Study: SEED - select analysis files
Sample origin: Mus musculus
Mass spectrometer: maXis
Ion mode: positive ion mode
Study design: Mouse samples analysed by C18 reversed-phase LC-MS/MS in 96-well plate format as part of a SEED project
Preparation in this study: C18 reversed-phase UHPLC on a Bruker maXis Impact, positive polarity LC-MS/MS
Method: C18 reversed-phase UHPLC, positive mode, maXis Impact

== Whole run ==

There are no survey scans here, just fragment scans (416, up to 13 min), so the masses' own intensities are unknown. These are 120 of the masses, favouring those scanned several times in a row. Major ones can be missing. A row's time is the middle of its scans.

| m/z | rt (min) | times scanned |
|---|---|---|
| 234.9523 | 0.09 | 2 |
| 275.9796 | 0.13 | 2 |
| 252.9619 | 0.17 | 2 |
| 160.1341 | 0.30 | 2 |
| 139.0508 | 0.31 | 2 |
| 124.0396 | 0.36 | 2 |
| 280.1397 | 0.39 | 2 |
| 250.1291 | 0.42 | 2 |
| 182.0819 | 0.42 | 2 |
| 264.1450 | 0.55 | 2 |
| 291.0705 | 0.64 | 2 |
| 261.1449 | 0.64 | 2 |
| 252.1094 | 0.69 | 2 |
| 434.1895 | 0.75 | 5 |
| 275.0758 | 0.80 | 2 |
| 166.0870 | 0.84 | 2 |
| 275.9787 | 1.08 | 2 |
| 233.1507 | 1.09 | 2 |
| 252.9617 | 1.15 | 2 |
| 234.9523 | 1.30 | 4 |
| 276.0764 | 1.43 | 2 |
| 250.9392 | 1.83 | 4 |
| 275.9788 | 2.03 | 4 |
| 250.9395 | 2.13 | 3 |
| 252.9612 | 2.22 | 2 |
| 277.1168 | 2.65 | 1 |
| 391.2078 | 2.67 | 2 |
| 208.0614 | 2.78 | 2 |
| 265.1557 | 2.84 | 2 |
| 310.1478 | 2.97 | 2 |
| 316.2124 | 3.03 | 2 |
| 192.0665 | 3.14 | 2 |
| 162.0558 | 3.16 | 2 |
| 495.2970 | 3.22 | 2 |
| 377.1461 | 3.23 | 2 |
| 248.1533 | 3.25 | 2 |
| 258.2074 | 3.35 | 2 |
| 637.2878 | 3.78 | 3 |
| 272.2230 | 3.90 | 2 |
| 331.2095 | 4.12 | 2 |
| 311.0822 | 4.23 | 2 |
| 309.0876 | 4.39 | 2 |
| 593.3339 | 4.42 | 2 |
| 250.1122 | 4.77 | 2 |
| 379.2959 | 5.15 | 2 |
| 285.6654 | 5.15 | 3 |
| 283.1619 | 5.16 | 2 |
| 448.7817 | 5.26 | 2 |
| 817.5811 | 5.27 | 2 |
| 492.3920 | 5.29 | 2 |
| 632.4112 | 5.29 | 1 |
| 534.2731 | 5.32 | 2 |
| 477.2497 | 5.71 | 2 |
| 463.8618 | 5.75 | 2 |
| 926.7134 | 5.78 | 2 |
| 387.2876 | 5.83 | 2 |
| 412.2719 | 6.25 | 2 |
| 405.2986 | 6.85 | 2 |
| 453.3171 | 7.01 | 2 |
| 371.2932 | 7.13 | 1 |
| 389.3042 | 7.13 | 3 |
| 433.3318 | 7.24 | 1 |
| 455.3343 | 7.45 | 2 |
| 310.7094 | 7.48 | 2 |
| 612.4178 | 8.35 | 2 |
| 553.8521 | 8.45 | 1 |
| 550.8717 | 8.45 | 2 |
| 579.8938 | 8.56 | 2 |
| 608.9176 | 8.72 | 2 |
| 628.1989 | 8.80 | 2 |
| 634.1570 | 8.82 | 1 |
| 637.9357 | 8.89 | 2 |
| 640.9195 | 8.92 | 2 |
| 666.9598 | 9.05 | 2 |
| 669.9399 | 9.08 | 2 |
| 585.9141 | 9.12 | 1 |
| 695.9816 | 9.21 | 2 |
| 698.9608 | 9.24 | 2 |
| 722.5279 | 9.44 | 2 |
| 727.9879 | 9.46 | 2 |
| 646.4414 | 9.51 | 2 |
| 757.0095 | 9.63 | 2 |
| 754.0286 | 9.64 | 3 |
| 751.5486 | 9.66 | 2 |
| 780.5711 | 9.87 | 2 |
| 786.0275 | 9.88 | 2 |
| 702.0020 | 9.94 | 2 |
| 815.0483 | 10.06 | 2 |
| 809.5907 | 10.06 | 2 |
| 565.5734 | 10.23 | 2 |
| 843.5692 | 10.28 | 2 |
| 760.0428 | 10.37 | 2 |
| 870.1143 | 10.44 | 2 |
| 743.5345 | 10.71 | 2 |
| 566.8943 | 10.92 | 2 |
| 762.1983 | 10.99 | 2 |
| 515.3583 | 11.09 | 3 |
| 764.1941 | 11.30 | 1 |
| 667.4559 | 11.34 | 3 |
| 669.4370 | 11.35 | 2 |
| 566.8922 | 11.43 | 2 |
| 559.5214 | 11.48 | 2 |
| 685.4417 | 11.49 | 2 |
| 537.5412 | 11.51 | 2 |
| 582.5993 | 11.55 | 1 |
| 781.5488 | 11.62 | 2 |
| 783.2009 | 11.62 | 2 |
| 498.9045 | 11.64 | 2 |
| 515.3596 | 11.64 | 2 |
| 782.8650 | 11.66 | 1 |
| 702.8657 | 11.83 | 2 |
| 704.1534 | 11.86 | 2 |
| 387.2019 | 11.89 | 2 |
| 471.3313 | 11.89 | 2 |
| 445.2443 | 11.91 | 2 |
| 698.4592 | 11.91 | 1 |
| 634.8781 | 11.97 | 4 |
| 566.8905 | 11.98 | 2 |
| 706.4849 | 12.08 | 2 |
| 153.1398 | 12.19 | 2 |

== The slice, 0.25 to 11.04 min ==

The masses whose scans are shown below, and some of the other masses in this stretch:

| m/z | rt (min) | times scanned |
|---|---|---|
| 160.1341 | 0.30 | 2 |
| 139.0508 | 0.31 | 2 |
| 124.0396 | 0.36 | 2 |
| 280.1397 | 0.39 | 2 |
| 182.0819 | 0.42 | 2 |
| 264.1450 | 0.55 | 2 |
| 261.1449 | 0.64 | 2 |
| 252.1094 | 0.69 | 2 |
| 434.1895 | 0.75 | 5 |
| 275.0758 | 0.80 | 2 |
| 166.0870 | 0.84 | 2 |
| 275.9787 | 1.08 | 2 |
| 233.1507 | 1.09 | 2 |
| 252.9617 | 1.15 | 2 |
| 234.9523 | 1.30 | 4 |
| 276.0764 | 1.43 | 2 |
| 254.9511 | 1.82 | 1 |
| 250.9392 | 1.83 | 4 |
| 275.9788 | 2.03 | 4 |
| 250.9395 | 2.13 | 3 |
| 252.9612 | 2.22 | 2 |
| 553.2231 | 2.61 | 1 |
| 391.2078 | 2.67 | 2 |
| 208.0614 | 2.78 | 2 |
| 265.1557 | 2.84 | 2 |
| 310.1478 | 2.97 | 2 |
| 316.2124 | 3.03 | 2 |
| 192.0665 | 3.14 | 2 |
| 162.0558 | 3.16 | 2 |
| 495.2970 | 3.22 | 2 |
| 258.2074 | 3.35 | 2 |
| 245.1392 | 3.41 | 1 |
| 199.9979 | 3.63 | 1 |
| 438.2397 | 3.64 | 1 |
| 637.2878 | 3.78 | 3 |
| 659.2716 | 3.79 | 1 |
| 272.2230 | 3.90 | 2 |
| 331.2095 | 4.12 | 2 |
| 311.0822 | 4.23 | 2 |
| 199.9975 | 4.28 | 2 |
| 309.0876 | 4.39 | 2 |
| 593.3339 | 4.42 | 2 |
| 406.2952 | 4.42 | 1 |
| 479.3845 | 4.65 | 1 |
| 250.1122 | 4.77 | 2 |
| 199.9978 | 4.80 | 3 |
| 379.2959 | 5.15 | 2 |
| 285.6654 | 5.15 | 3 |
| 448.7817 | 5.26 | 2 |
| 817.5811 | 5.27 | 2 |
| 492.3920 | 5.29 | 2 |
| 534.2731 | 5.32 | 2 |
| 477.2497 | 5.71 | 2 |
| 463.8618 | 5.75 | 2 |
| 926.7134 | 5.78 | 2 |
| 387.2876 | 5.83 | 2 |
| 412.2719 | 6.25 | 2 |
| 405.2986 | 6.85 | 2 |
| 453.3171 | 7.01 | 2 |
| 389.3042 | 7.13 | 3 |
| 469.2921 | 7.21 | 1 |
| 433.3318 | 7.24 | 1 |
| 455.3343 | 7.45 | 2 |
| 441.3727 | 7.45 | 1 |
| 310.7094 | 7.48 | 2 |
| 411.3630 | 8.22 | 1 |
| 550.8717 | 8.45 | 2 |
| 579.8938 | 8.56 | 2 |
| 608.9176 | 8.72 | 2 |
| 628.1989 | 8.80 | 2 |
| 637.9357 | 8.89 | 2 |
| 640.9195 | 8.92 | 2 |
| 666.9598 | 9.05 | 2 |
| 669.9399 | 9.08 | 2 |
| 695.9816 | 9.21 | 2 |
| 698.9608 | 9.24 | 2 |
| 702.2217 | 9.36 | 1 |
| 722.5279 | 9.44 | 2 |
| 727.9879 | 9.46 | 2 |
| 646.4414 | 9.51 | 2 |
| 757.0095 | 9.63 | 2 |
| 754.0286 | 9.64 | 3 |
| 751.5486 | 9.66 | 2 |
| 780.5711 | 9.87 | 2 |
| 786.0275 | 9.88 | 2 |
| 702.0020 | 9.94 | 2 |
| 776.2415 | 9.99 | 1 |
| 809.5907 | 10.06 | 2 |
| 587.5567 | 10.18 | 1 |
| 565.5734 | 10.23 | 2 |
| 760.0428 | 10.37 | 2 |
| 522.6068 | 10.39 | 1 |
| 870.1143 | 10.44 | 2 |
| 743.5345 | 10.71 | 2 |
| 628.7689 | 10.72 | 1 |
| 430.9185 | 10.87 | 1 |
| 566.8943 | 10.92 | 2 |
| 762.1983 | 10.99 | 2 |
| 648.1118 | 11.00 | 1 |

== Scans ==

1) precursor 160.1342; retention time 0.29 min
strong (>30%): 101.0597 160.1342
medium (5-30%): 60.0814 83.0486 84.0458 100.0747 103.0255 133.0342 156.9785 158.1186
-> Composition C8H18NO2+; not identified further. Confidence 1.00.
Peaks: 60.0814: C3H10N+ (C5H8O2 lost) | 83.0486: C5H7O+ | 84.0458: C4H6NO+ | 100.0747: C5H10NO+ (C3H8O lost) | 101.0597: C5H9O2+ (C3H9N lost) | 160.1342: C8H18NO2+ precursor

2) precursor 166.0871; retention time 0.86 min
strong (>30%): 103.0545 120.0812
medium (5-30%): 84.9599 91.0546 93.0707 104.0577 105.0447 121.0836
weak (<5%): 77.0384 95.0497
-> [M+H]+ of C9H11NO2; best candidate, uncertain: Phenylalanine, NC(Cc1ccccc1)C(=O)O. A better scan would help confirm this. Confidence 0.59.
Possible structures for C9H11NO2 [M+H]+ (probability): Phenylalanine, NC(Cc1ccccc1)C(=O)O: 0.59 | other: 0.41
Peaks: 77.0384: C6H5+ (C3H7NO2 lost) | 91.0546: C7H7+ (C2H5NO2 lost) | 93.0707: C7H9+ (C2H3NO2 lost) | 95.0497: C6H7O+ (C3H5NO lost) | 103.0545: C8H7+ (CH5NO2 lost) | 120.0812: C8H10N+ (CH2O2 lost)

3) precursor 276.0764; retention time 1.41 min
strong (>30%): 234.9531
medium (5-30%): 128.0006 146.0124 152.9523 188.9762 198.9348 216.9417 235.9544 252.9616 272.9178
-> Reads as metal adduct ion. Confidence 0.71.

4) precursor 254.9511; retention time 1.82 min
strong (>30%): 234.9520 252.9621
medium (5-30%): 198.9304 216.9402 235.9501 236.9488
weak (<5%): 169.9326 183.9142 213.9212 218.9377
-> Reads as inorganic or metal-containing ion. Confidence 0.80.

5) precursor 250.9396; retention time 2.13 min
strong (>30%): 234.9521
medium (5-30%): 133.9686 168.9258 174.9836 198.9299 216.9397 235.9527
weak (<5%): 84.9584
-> Reads as inorganic or metal-containing ion. Confidence 0.80.

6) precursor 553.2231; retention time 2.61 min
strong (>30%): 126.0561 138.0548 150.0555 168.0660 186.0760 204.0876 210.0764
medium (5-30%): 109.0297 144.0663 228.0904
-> Tentative composition C22H37N2O14+. A better scan would help confirm this. Confidence 0.88.
Possible structures for C22H36N2O14 [M+H]+ (probability): COC(=O)C(C)OC1C(NC(C)=O)C(O)OC(COC(C)=O)C1OC1OC(CO)C(O)C(O)C1NC(C)=O (in silico): 0.12 | other: 0.88
Peaks: 109.0297: C6H5O2+ | 126.0561: C6H8NO2+ | 138.0548: C7H8NO2+ | 144.0663: C6H10NO3+ | 150.0555: C8H8NO2+ | 168.0660: C8H10NO3+ | 186.0760: C8H12NO4+ | 204.0876: C8H14NO5+ | 210.0764: C10H12NO4+

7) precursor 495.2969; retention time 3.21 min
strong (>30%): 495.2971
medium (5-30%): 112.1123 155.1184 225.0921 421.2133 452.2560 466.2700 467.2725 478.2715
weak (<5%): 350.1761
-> C28H39N4O4+; most likely C28H38N4O4 as [M+H]+. No structure assigned. Confidence 0.77. Class: Macrolactams.
Possible structures for C28H38N4O4 [M+H]+ (probability): O=C1CC2NCCCNCCCCN(CCCN1)C(=O)CCc1ccc(O)c(c1)Oc1ccc2cc1 (in silico): 0.17 | other: 0.83
Peaks: 112.1123: C7H14N+ | 155.1184: C8H15N2O+ | 225.0921: C15H13O2+ | 350.1761: C22H24NO3+ (C6H15N3O lost) | 421.2133: C25H29N2O4+ (C3H10N2 lost) | 452.2560: C26H34N3O4+ (C2H5N lost) | 466.2700: C27H36N3O4+ (CH3N lost) | 478.2715: C28H36N3O4+ (NH3 lost) | 495.2971: C28H39N4O4+ precursor

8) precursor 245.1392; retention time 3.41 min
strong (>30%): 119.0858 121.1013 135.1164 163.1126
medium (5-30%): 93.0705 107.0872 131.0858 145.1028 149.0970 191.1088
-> C12H21O5+; most likely C12H20O5 as [M+H]+. No structure assigned. Confidence 0.88.
Peaks: 93.0705: C7H9+ (C5H12O5 lost) | 107.0872: C8H11+ (C4H10O5 lost) | 119.0858: C9H11+ | 121.1013: C9H13+ (C3H8O5 lost) | 131.0858: C10H11+ | 135.1164: C10H15+ (C2H6O5 lost) | 145.1028: C11H13+ | 149.0970: C10H13O+ | 163.1126: C11H15O+ | 191.1088: C12H15O2+ (3 H2O lost)

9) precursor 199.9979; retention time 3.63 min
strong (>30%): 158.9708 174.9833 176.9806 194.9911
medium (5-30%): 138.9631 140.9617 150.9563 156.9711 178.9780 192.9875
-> Reads as inorganic or metal-containing ion. Confidence 0.80.

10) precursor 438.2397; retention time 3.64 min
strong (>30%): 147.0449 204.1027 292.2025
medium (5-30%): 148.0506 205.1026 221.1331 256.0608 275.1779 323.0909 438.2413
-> [M+H]+ of C25H31N3O4, probably Dicoumaroyl Spermidine, O=C(C=Cc1ccc(O)cc1)NCCCCNCCCNC(=O)C=Cc1ccc(O)cc1. Confidence 0.77.
Possible structures for C25H31N3O4 [M+H]+ (probability): Dicoumaroyl Spermidine, O=C(C=Cc1ccc(O)cc1)NCCCCNCCCNC(=O)C=Cc1ccc(O)cc1: 0.77 | O=C1CC(c2ccc(O)cc2)NCCCN(C(=O)C=Cc2ccc(O)cc2)CCCCN1: 0.07 | other: 0.16
Peaks: 147.0449: C9H7O2+ coumaroyl acylium | 204.1027: C12H14NO2+ | 205.1026: C16H13+ | 221.1331: C17H17+ | 256.0608: C14H10NO4+ (C11H22N2 lost) | 292.2025: C16H26N3O2+ (C9H6O2 lost) | 438.2413: C25H32N3O4+ precursor

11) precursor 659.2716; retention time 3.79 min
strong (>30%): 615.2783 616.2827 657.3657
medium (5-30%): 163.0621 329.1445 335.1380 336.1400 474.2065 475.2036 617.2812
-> C33H40N4NaO9+; most likely C33H40N4O9 as [M+Na]+. No structure assigned. Another ion of the same compound would help confirm this. Confidence 0.87.
Peaks: 615.2783: C32H40N4NaO7+ (CO2 lost)

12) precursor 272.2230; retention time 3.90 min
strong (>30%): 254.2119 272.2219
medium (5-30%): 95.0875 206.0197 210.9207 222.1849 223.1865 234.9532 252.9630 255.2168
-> [M+H]+ of C15H29NO3; best candidate, uncertain: COC(=O)CCCCCCCC1CCC(O)C(C)N1. Confidence 0.53.
Possible structures for C15H29NO3 [M+H]+ (probability): COC(=O)CCCCCCCC1CCC(O)C(C)N1: 0.53 | other: 0.47
Peaks: 95.0875: C7H11+ (C8H19NO3 lost) | 222.1849: C14H24NO+ | 254.2119: C15H28NO2+ (H2O lost) | 272.2219: C15H30NO3+ precursor

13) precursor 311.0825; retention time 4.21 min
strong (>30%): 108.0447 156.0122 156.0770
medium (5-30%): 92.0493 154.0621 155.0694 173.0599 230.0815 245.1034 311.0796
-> [M+H]+ of C12H14N4O4S, probably Sulfadimethoxine, COc1cc(NS(=O)(=O)c2ccc(N)cc2)nc(OC)n1. Confidence 0.73. Class: Benzene and substituted derivatives. A better scan would help confirm this.
Possible structures for C12H14N4O4S [M+H]+ (probability): Sulfadimethoxine, COc1cc(NS(=O)(=O)c2ccc(N)cc2)nc(OC)n1: 0.73 | sulphamoprine, COc1cc(OC)nc(NS(=O)(=O)c2ccc(N)cc2)n1: 0.08 | Sulfadoxine, COc1ncnc(NS(=O)(=O)c2ccc(N)cc2)c1OC: 0.05 | other: 0.14
Peaks: 92.0493: C6H6N+ | 108.0447: C6H6NO+ | 154.0621: C6H8N3O2+ (C6H7NO2S lost) | 156.0122: C6H6NO2S+ (C6H9N3O2 lost) | 156.0770: C6H10N3O2+ (C6H5NO2S lost) | 245.1034: C12H13N4O2+ (H2O2S lost) | 311.0796: C12H15N4O4S+ precursor

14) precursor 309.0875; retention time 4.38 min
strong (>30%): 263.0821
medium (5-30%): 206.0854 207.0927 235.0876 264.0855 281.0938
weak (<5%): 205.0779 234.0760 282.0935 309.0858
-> [M+H]+ of C17H12N2O4, probably Flazin, O=C(O)c1cc2c([nH]c3ccccc32)c(-c2ccc(CO)o2)n1. Confidence 0.81. Class: Harmala alkaloids.
Possible structures for C17H12N2O4 [M+H]+ (probability): Flazin, O=C(O)c1cc2c([nH]c3ccccc32)c(-c2ccc(CO)o2)n1: 0.81 | other: 0.19
Peaks: 205.0779: C14H9N2+ (C3H4O4 lost) | 207.0927: C14H11N2+ (C3H2O4 lost) | 235.0876: C15H11N2O+ (C2H2O3 lost) | 263.0821: C16H11N2O2+ (CH2O2 lost) | 281.0938: C16H13N2O3+ (CO lost) | 309.0858: C17H13N2O4+ precursor

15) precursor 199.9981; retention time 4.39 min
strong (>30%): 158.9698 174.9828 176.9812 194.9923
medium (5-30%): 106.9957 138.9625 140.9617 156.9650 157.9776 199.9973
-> Reads as inorganic or metal-containing ion. Confidence 0.80.

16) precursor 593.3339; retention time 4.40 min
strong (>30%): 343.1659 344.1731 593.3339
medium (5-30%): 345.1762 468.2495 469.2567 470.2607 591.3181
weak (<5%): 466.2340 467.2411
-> C33H45N4O6+; most likely C33H44N4O6 as [M+H]+. No structure assigned. Confidence 0.88. Class: Tetrapyrroles and derivatives.
Possible structures for C33H44N4O6 [M+H]+ (probability): CCC1=C(C)C(=O)NC1CC1=NC(=Cc2[nH]c(CC3NC(=O)C(CC)C3C)c(C)c2CCC(=O)O)C(CCC(=O)O)=C1C (in silico): 0.12 | CCC=C(C)C(Cc1[nH]c(C=C2N=C(CC3NC(=O)C(C)=C3CC)C(C)=C2CCC(=O)O)c(CCC(=O)O)c1C)NC=O: 0.04 | other: 0.84
Peaks: 469.2567: C28H37O6+ (C5H8N4 lost) | 593.3339: C33H45N4O6+ precursor

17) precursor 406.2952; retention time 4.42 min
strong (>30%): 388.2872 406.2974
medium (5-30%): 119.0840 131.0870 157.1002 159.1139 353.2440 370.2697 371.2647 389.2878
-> C24H40NO4+; most likely C24H39NO4 as [M+H]+. No structure assigned. Confidence 0.83.
Possible structures for C24H39NO4 [M+H]+ (probability): CC(CCC(=O)O)C1CCC2C3NC(=O)CC4CC(O)CCC4(C)C3CCC12C: 0.14 | CC(CCC(=O)O)C1CCC2C3C(=NO)CC4CC(O)CCC4(C)C3CCC12C: 0.10 | CC(CCC(=O)O)C1CCC2C3CCC4CC(O)CCC4(C)C3CC(=O)NC12C: 0.04 | other: 0.72
Peaks: 119.0840: C9H11+ | 131.0870: C10H11+ | 157.1002: C12H13+ | 353.2440: C24H33O2+ (2 H2O + NH3 lost) | 388.2872: C24H38NO3+ (H2O lost) | 406.2974: C24H40NO4+ precursor

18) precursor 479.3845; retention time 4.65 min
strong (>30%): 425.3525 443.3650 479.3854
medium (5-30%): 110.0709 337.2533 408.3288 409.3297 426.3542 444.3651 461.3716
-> Likely Putrescine-CA, CC(CCC(=O)NCCCCN)C1CCC2C3C(O)CC4CC(O)CCC4(C)C3CC(O)C12C or a close isomer (C28H50N2O4, [M+H]+). Confidence 0.88. Class: Steroids and steroid derivatives.
Possible structures for C28H50N2O4 [M+H]+ (probability): Putrescine-CA, CC(CCC(=O)NCCCCN)C1CCC2C3C(O)CC4CC(O)CCC4(C)C3CC(O)C12C: 0.47 | CC(CCC(=O)NCCCCN)C1CCC2C3C(O)C(O)C4CC(O)CCC4(C)C3CCC12C (in silico): 0.03 | other: 0.50
Peaks: 408.3288: C28H42NO+ | 425.3525: C28H45N2O+ (3 H2O lost) | 443.3650: C28H47N2O2+ (2 H2O lost) | 461.3716: C28H49N2O3+ (H2O lost) | 479.3854: C28H51N2O4+ precursor

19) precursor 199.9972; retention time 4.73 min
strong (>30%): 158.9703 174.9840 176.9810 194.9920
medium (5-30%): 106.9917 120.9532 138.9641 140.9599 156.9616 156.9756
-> Reads as inorganic or metal-containing ion. Confidence 0.80.

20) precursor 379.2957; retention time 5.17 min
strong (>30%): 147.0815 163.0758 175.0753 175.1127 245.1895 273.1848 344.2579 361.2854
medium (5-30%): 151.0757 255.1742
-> C22H39N2O3+; most likely C22H38N2O3 as [M+H]+. No structure assigned. Confidence 0.77.
Peaks: 147.0815: C10H11O+ | 151.0757: C9H11O2+ | 163.0758: C10H11O2+ | 175.0753: C11H11O2+ | 175.1127: C12H15O+ | 245.1895: C17H25O+ (C5H14N2O2 lost) | 344.2579: C22H34NO2+ (H2O + NH3 lost) | 361.2854: C22H37N2O2+ (H2O lost)

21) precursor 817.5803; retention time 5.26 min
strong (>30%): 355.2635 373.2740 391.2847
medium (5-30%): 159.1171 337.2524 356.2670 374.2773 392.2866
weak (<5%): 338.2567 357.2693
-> Tentative composition C48H81O10+. Confidence 0.72.
Peaks: 159.1171: C12H15+ | 337.2524: C24H33O+ | 355.2635: C24H35O2+ | 373.2740: C24H37O3+ | 391.2847: C24H39O4+

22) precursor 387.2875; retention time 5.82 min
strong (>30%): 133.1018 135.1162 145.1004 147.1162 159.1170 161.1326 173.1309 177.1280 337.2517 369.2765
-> Likely COC(=O)CCC(C)C1CCC2C3C(O)C(O)C4CC(O)CCC4(C)C3CCC12C or a close isomer (C25H42O5, [M+H-2H2O]+). Confidence 0.73. Class: Steroids and steroid derivatives. A better scan would help confirm this.
Possible structures (probability): COC(=O)CCC(C)C1CCC2C3C(O)C(O)C4CC(O)CCC4(C)C3CCC12C as [M+H-2H2O]+: 0.19 | COC(=O)CCC(C)C1CCC2C3C(O)CC4(O)CC(O)CCC4(C)C3CCC12C as [M+H-2H2O]+: 0.06 | COC(=O)CCC(C)C1CCC2C3CC(=O)C4CC(O)CCC4(C)C3CCC12C as [M+H-H2O]+: 0.03 | other: 0.72
Peaks: 133.1018: C10H13+ | 135.1162: C10H15+ | 145.1004: C11H13+ | 147.1162: C11H15+ | 159.1170: C12H15+ | 161.1326: C12H17+ | 173.1309: C13H17+ | 177.1280: C12H17O+ | 337.2517: C24H33O+ | 369.2765: C25H37O2+ (H2O lost)

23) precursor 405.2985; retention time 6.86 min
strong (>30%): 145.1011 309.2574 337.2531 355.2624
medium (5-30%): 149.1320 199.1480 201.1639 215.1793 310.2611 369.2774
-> [M+H]+ of C25H40O4; best candidate, uncertain: methyl (3alpha)-3-hydroxy-12-oxocholan-24-oate, COC(=O)CCC(C)C1CCC2C3CCC4CC(O)CCC4(C)C3CC(=O)C12C. Confidence 0.53. Class: Steroids and steroid derivatives.
Possible structures for C25H40O4 [M+H]+ (probability): methyl (3alpha)-3-hydroxy-12-oxocholan-24-oate, COC(=O)CCC(C)C1CCC2C3CCC4CC(O)CCC4(C)C3CC(=O)C12C: 0.53 | COC1CCC2(C)C(CCC3C2CC(=O)C2(C)C(C(C)CCC(=O)O)CCC32)C1: 0.09 | COC(=O)CCC(C)C1CCC2C3CCC4CCCCC4(C)C3C(O)C(=O)C12C: 0.08 | COC(=O)CCC(C)C1CCC2C3C(=O)CC4CC(O)CCC4(C)C3CCC12C: 0.04 | other: 0.26
Peaks: 145.1011: C11H13+ | 149.1320: C11H17+ | 199.1480: C15H19+ | 201.1639: C15H21+ | 215.1793: C16H23+ (C9H18O4 lost) | 309.2574: C23H33+ | 337.2531: C24H33O+ | 355.2624: C24H35O2+ | 369.2774: C25H37O2+ (2 H2O lost)

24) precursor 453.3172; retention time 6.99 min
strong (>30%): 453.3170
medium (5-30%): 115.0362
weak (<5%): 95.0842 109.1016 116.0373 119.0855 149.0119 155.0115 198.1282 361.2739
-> C24H46NaO6+; most likely C24H46O6 as [M+Na]+. No structure assigned. Confidence 0.89.
Peaks: 109.1016: C8H13+ | 115.0362: C3H8NaO3+ | 119.0855: C9H11+ | 453.3170: C24H46NaO6+ precursor

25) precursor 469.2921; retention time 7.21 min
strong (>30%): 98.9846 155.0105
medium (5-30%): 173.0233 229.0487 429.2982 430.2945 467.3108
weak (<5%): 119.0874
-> A weak lead: LPG O-16:1, C22H45O8P, [M+H]+. Confidence 0.69.
Peaks: 98.9846: H4O4P+ | 155.0105: C3H8O5P+

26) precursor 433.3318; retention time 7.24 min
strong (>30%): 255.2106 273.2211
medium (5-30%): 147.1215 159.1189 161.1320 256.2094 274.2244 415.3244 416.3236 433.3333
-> [M+H]+ of C27H44O4; a weak lead is Barbourgenin, CC1C2C(CC3C4CCC5CC(O)CCC5(C)C4CCC32C)OC12CCC(CO)CO2 or something close to it. Confidence 0.50.
Peaks: 159.1189: C12H15+ | 161.1320: C12H17+ | 255.2106: C19H27+ (C8H18O4 lost) | 273.2211: C19H29O+ (C8H16O3 lost) | 415.3244: C27H43O3+ (H2O lost) | 433.3333: C27H45O4+ precursor

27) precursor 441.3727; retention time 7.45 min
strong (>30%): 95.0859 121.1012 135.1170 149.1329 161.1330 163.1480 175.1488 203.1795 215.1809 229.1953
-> Composition C30H49O2+; not identified further. Confidence 0.98. Class: Prenol lipids. A better scan would help confirm this.
Peaks: 95.0859: C7H11+ | 121.1012: C9H13+ | 135.1170: C10H15+ | 149.1329: C11H17+ | 161.1330: C12H17+ | 163.1480: C12H19+ | 175.1488: C13H19+ | 203.1795: C15H23+ | 215.1809: C16H23+ | 229.1953: C17H25+

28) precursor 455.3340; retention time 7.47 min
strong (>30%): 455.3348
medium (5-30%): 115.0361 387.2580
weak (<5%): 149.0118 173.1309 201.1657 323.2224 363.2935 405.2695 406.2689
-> C24H48NaO6+; most likely C24H48O6 as [M+Na]+. No structure assigned. A better scan would help confirm this. Confidence 0.80.
Peaks: 115.0361: C3H8NaO3+ | 201.1657: C15H21+ | 323.2224: C17H32NaO4+ (C7H16O2 lost) | 363.2935: C23H39O3+ | 455.3348: C24H48NaO6+ precursor

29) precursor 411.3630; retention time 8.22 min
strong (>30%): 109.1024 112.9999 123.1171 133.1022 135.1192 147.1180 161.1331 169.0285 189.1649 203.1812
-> Tentative composition C29H47O+. A better scan would help confirm this. Confidence 0.90.
Peaks: 109.1024: C8H13+ | 123.1171: C9H15+ | 133.1022: C10H13+ | 147.1180: C11H15+ | 161.1331: C12H17+ | 189.1649: C14H21+ | 203.1812: C15H23+

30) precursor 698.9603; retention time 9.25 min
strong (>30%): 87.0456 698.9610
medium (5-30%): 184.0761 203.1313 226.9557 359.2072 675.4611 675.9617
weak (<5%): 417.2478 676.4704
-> Reads as siloxane background ion. A better scan would help confirm this. Confidence 0.84.

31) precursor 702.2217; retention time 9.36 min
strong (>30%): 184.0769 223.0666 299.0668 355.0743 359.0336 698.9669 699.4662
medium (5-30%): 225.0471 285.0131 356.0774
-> Reads as siloxane background ion. Confidence 0.95.

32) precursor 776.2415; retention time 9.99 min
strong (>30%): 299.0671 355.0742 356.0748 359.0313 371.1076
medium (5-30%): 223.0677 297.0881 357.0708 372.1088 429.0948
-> Reads as siloxane background ion. Confidence 0.95.

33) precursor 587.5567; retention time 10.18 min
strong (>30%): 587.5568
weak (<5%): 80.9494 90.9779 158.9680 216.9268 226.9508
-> Reads as inorganic or metal-containing ion. A better scan would help confirm this. Confidence 0.77.

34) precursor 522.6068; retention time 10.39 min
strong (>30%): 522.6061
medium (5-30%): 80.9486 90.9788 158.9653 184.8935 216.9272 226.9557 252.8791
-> Reads as inorganic or metal-containing ion. Confidence 0.80.

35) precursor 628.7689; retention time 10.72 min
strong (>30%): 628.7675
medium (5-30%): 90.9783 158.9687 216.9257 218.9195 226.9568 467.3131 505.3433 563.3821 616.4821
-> Reads as inorganic or metal-containing ion. A better scan would help confirm this. Confidence 0.76.

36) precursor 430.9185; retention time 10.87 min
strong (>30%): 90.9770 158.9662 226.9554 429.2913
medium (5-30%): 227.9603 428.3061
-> Probably not a sample metabolite as such: salt cluster ion, C6H6O12Na7+. Confidence 0.84.

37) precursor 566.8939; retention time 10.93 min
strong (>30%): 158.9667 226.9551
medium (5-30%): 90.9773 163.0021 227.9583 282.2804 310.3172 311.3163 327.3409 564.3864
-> Reads as inorganic or metal-containing ion. Confidence 0.80.

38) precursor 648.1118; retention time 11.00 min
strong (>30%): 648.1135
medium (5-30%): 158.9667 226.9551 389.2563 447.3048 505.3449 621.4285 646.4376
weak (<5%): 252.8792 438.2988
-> Reads as inorganic or metal-containing ion. A better scan would help confirm this. Confidence 0.73.

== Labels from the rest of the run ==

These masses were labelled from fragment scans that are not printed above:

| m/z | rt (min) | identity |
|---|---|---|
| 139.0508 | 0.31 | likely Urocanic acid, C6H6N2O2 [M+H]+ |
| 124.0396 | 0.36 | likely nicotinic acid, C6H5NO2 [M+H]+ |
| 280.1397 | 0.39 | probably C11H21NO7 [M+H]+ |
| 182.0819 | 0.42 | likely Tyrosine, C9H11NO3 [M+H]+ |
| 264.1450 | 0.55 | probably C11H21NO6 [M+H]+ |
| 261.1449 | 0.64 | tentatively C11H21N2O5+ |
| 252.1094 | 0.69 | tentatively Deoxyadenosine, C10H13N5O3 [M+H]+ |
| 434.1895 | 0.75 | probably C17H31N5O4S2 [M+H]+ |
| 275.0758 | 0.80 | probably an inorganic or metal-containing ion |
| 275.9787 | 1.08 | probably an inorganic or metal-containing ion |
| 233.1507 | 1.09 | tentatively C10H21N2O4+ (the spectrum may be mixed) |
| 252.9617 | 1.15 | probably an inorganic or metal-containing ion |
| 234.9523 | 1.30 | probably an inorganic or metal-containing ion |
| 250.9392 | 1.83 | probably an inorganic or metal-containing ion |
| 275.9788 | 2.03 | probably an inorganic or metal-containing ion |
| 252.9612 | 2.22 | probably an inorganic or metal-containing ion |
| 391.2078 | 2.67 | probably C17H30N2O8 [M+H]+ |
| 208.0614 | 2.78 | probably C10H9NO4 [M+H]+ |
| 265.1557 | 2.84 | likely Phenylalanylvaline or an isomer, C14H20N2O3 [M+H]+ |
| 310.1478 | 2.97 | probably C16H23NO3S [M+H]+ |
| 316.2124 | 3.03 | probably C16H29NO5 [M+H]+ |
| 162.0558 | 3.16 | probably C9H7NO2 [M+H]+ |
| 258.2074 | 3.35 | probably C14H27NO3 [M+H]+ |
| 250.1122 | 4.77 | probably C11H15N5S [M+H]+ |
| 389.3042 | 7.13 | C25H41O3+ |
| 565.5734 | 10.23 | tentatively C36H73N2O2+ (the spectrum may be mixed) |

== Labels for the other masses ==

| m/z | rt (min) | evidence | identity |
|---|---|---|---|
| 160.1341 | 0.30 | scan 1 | C8H18NO2+ |
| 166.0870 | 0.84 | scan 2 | tentatively Phenylalanine, C9H11NO2 [M+H]+ |
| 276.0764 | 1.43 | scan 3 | probably a metal adduct ion |
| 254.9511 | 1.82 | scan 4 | probably an inorganic or metal-containing ion |
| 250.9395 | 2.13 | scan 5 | probably an inorganic or metal-containing ion |
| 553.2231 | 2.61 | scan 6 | tentatively C22H37N2O14+ |
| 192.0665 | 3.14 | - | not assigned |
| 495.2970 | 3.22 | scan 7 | probably C28H38N4O4 [M+H]+ |
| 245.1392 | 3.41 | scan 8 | probably C12H20O5 [M+H]+ |
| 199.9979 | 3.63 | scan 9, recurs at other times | probably an inorganic or metal-containing ion (perhaps background, or a peak's tail) |
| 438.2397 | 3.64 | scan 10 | likely Dicoumaroyl Spermidine, C25H31N3O4 [M+H]+ |
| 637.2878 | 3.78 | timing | probably [M+H]+ of the molecule that gives 659.2716 (C33H40N4O9) |
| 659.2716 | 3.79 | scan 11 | probably C33H40N4O9 [M+Na]+ |
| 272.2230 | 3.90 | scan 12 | tentatively COC(=O)CCCCCCCC1CCC(O)C(C)N1, C15H29NO3 [M+H]+ |
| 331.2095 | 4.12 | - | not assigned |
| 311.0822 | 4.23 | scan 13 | likely Sulfadimethoxine, C12H14N4O4S [M+H]+, often an added standard |
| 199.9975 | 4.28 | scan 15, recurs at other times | probably an inorganic or metal-containing ion (perhaps background, or a peak's tail) |
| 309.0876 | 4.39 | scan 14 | likely Flazin, C17H12N2O4 [M+H]+ |
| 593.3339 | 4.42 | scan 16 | probably C33H44N4O6 [M+H]+ |
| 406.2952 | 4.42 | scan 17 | probably C24H39NO4 [M+H]+ |
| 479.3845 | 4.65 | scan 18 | likely Putrescine-CA or an isomer, C28H50N2O4 [M+H]+ |
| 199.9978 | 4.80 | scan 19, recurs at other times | probably an inorganic or metal-containing ion (perhaps background, or a peak's tail) |
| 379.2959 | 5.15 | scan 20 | probably C22H38N2O3 [M+H]+ |
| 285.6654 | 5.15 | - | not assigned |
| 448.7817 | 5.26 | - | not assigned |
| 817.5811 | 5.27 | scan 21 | tentatively C48H81O10+ |
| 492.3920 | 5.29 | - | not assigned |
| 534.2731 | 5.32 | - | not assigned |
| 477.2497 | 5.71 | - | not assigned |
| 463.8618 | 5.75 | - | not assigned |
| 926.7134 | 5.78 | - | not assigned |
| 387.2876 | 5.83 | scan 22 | likely COC(=O)CCC(C)C1CCC2C3C(O)C(O)C4CC(O)CCC4(C)C3CCC12C or an isomer, C25H42O5 [M+H-2H2O]+ |
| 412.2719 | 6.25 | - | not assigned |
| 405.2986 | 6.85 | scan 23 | tentatively methyl (3alpha)-3-hydroxy-12-oxocholan-24-oate, C25H40O4 [M+H]+ |
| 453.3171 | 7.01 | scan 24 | probably C24H46O6 [M+Na]+ |
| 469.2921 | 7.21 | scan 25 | tentatively LPG O-16:1, C22H45O8P [M+H]+ |
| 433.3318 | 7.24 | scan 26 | tentatively Barbourgenin or an isomer, C27H44O4 [M+H]+ |
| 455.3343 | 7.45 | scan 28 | probably C24H48O6 [M+Na]+ |
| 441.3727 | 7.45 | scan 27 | probably C30H49O2+ |
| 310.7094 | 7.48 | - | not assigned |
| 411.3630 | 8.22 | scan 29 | tentatively C29H47O+ |
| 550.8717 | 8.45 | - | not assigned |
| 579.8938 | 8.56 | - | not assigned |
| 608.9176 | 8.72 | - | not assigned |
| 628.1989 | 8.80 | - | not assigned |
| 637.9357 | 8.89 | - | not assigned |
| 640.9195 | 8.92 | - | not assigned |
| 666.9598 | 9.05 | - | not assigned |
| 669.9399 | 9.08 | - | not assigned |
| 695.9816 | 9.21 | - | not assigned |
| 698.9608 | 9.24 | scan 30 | probably a siloxane background ion |
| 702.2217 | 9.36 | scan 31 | probably a siloxane background ion |
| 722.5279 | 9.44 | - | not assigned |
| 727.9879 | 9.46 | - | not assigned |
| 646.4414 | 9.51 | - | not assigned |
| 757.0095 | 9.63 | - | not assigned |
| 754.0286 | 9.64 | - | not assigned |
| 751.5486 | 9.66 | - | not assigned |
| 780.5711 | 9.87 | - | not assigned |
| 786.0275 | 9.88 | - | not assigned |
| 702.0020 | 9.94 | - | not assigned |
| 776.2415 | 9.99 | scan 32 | probably a siloxane background ion |
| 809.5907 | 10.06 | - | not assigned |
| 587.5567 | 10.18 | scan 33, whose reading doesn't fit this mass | not assigned |
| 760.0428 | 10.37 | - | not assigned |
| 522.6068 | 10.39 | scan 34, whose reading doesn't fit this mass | not assigned |
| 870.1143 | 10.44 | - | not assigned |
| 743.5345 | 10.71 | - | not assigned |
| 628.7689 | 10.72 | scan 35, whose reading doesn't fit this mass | not assigned |
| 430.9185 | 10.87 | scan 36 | probably a salt cluster ion |
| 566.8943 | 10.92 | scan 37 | probably an inorganic or metal-containing ion |
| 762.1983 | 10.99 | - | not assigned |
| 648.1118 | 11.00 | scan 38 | probably an inorganic or metal-containing ion |

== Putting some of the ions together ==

- At 3.79 min, 2 masses probably come from one molecule, C33H40N4O9: 659.2716 [M+Na]+ and 637.2878 [M+H]+.